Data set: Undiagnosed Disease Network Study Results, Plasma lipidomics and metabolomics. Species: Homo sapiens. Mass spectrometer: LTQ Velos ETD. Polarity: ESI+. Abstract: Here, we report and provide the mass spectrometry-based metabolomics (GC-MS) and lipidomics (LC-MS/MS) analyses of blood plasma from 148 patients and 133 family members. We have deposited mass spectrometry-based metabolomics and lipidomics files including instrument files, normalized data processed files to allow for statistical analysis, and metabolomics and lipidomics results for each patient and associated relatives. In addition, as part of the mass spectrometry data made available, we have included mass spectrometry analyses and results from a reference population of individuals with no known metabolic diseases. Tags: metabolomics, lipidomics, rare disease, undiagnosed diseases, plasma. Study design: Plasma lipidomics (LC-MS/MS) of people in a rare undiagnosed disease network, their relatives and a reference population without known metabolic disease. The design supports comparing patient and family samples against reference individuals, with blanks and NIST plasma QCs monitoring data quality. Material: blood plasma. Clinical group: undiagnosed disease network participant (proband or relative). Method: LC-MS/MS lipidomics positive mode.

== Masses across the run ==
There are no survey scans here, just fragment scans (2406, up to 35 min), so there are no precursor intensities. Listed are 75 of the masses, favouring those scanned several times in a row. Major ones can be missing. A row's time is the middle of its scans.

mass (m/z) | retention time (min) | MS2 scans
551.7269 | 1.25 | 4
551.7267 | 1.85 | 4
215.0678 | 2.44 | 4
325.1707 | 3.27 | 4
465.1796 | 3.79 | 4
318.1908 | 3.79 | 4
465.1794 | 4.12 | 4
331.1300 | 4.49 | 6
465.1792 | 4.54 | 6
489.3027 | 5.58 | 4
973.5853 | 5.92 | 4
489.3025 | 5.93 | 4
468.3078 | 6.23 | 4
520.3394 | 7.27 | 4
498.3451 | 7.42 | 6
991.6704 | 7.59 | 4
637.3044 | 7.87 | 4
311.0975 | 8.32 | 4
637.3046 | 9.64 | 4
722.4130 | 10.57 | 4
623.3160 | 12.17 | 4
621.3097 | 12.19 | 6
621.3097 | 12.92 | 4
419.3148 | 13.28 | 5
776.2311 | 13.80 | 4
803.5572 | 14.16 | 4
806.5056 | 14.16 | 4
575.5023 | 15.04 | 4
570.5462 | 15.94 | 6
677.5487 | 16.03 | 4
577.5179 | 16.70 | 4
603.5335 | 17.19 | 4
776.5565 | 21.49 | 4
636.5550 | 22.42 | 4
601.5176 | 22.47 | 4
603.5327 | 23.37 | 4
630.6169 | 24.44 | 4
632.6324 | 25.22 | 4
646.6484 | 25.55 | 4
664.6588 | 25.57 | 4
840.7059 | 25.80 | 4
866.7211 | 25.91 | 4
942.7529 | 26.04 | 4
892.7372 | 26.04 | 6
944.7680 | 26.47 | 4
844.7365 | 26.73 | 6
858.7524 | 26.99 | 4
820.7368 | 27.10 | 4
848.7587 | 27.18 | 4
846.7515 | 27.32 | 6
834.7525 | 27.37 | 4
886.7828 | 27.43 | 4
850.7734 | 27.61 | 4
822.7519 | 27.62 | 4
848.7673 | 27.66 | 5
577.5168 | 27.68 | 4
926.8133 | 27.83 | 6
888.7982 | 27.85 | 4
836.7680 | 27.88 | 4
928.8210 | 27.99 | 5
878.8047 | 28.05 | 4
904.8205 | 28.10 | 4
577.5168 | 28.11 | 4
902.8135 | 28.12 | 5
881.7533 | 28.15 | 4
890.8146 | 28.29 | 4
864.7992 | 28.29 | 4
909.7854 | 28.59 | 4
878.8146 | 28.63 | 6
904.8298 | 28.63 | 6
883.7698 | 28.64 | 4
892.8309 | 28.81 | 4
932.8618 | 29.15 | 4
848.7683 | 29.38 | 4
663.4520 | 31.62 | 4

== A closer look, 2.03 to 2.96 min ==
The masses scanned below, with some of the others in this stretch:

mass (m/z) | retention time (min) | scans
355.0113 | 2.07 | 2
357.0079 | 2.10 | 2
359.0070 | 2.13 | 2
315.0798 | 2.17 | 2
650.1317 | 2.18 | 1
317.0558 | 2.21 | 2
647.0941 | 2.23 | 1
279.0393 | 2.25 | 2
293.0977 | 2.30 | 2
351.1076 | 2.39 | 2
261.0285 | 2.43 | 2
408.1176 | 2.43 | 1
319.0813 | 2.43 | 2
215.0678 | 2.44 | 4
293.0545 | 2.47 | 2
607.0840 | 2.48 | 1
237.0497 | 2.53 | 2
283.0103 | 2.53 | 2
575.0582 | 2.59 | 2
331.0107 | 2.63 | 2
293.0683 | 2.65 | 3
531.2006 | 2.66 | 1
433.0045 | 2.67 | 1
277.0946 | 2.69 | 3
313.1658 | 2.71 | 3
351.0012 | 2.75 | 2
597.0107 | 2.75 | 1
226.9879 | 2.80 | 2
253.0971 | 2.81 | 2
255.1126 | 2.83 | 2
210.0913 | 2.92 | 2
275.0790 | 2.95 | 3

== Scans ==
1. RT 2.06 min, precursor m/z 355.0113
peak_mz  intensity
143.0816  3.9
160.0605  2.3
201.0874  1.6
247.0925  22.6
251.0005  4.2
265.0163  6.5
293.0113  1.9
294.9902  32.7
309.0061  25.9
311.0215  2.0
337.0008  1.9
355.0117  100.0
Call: Precursor loses CH2O2 to 309.0061, C2H4O2 to 294.9902. Small ions: 143.0816 C6H11N2O2+.

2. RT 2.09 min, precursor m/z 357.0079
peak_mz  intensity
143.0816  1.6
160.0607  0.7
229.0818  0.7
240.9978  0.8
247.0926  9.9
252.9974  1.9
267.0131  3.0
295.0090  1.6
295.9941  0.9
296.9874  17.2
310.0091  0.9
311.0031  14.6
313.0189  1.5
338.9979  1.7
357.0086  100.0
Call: Precursor loses CH2O2 to 311.0031, C2H4O2 to 296.9874. Small ions: 143.0816 C6H11N2O2+.

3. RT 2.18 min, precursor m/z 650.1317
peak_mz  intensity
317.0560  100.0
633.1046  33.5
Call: Precursor loses NH3 to 633.1046. Ranked ion formulas (unconfirmed): C23H28N3O19+, score 0.22.

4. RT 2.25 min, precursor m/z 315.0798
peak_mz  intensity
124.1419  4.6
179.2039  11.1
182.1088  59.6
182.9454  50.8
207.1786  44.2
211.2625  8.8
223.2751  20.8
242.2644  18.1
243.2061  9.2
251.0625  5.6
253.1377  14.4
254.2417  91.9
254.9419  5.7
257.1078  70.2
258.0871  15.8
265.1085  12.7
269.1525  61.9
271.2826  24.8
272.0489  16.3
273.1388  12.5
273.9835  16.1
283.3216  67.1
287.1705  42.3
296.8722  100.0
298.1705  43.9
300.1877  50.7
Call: Tentative composition C10H16N2NaO8+. Another ion of the same compound would help confirm this. Much of the strong signal is not assigned to this ion.

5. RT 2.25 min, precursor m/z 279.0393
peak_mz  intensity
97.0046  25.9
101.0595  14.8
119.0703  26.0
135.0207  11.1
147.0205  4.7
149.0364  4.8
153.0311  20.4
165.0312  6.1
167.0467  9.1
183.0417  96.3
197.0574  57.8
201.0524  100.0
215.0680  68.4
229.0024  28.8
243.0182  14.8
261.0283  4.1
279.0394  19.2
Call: Precursor loses 2 H2O to 243.0182. Small ions: 119.0703 C5H11O3+, 101.0595 C5H9O2+. Ranked ion formulas (unconfirmed): C6H17O8P2+, score 0.28.

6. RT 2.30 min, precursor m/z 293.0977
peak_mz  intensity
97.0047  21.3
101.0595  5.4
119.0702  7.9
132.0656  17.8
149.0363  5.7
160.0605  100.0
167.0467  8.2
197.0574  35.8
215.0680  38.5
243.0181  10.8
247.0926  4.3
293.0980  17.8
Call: [M+H]+ of C10H16N2O8, probably EDTA, O=C(O)CN(CCN(CC(=O)O)CC(=O)O)CC(=O)O. Estimated probability 0.88. Class: Carboxylic acids and derivatives. This scan alone may not settle the call.
Candidates for C10H16N2O8 [M+H]+, with the chance of each: EDTA, O=C(O)CN(CCN(CC(=O)O)CC(=O)O)CC(=O)O: 0.88 | not listed: 0.12
Fragment ions: m/z 101.0595 C5H9O2+ | m/z 119.0702 C5H11O3+ | m/z 132.0656 C5H10NO3+ | m/z 160.0605 C6H10NO4+ (piece *CCN(CC(=O)O)CC(=O)O) | m/z 247.0926 C9H15N2O6+ | m/z 293.0980 C10H17N2O8+ precursor

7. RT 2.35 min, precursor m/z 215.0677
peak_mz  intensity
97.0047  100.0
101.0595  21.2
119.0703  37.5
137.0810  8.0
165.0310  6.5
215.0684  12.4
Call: Tentative composition C6H16O6P+. Estimated probability 0.68. Class: Organic phosphonic acids and derivatives.
Fragment ions: m/z 97.0047 CH6O3P+ | m/z 101.0595 C5H9O2+ | m/z 119.0703 C5H11O3+ | m/z 165.0310 C5H10O4P+ | m/z 215.0684 C6H16O6P+ precursor

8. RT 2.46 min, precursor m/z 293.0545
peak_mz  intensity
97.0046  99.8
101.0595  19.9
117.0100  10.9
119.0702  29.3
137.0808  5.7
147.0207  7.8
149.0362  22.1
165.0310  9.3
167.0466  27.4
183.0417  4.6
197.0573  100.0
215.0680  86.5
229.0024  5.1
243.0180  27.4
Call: Likely inorganic or metal-containing ion. This scan alone may not settle the call. Estimated probability 0.78.

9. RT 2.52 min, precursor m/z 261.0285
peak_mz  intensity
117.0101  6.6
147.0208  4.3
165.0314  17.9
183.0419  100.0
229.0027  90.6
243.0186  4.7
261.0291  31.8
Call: Likely metal adduct ion. Estimated probability 0.72.

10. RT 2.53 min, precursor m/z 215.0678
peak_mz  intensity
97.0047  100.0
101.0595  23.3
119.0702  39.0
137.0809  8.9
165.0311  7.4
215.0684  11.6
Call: Tentative composition C6H16O6P+. Estimated probability 0.68. Class: Organic phosphonic acids and derivatives.
Fragment ions: m/z 97.0047 CH6O3P+ | m/z 101.0595 C5H9O2+ | m/z 119.0702 C5H11O3+ | m/z 165.0311 C5H10O4P+ | m/z 215.0684 C6H16O6P+ precursor

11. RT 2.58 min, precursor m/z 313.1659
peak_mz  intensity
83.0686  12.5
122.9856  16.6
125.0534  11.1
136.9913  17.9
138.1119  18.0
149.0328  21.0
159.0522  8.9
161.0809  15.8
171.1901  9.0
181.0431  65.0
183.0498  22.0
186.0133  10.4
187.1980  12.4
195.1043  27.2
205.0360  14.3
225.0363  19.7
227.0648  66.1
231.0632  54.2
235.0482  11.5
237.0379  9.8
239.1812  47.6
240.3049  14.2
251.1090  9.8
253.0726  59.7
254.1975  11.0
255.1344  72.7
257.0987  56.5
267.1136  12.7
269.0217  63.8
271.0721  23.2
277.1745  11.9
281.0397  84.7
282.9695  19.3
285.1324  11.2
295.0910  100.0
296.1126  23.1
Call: Small ions: 161.0809 C7H13O4+.

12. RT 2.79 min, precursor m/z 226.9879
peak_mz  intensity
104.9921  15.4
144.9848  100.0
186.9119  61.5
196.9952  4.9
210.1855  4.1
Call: Likely salt cluster ion: C4H7O5Na4+. This scan alone may not settle the call. Estimated probability 0.95.

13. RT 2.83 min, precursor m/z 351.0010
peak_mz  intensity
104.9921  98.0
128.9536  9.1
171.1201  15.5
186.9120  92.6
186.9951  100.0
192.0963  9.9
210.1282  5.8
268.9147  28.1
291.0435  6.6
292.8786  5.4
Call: Likely salt cluster ion: C8H12O8Na5+. Estimated probability 0.97.

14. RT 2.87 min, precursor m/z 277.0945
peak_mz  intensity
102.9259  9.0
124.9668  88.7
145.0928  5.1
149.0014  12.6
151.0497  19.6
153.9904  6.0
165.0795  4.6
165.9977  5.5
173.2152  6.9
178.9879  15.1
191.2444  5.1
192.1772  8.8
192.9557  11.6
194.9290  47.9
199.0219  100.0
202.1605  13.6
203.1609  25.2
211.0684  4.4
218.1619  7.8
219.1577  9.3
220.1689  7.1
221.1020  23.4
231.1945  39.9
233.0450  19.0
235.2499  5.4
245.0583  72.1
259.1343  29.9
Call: Tentative composition C15H14N2NaO2+. Another ion of the same compound would help confirm this. Much of the strong signal is not assigned to this ion.

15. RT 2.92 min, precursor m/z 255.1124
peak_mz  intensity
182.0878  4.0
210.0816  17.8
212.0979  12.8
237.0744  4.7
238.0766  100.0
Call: Tentative composition C15H15N2O2+. Much of the strong signal is not assigned to this ion.

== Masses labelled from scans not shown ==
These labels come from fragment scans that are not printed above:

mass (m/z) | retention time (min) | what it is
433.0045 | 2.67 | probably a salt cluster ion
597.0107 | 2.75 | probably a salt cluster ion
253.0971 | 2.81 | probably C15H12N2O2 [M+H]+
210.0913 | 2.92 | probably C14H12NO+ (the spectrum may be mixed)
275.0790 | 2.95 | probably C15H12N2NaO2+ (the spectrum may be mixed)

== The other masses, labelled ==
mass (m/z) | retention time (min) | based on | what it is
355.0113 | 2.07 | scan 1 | unknown
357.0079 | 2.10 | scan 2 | unknown
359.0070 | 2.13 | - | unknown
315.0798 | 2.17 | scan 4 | tentatively C10H16N2NaO8+ (the spectrum may be mixed)
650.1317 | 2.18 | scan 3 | unknown
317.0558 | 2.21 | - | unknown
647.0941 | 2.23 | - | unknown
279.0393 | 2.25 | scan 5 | unknown
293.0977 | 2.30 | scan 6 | likely EDTA, C10H16N2O8 [M+H]+, usually a lab contaminant
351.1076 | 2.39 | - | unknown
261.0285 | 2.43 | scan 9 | probably a metal adduct ion
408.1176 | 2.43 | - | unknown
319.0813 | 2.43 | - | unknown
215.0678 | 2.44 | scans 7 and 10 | tentatively C6H16O6P+
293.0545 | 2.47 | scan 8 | probably an inorganic or metal-containing ion
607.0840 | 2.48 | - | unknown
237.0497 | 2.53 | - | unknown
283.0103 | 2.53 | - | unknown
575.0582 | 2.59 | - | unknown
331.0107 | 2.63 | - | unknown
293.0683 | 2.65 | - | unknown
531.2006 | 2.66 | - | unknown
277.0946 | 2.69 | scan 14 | tentatively C15H14N2NaO2+ (the spectrum may be mixed)
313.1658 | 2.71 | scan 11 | unknown
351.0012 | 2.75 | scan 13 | probably a salt cluster ion
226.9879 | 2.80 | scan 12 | probably a salt cluster ion
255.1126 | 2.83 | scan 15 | tentatively C15H15N2O2+ (the spectrum may be mixed)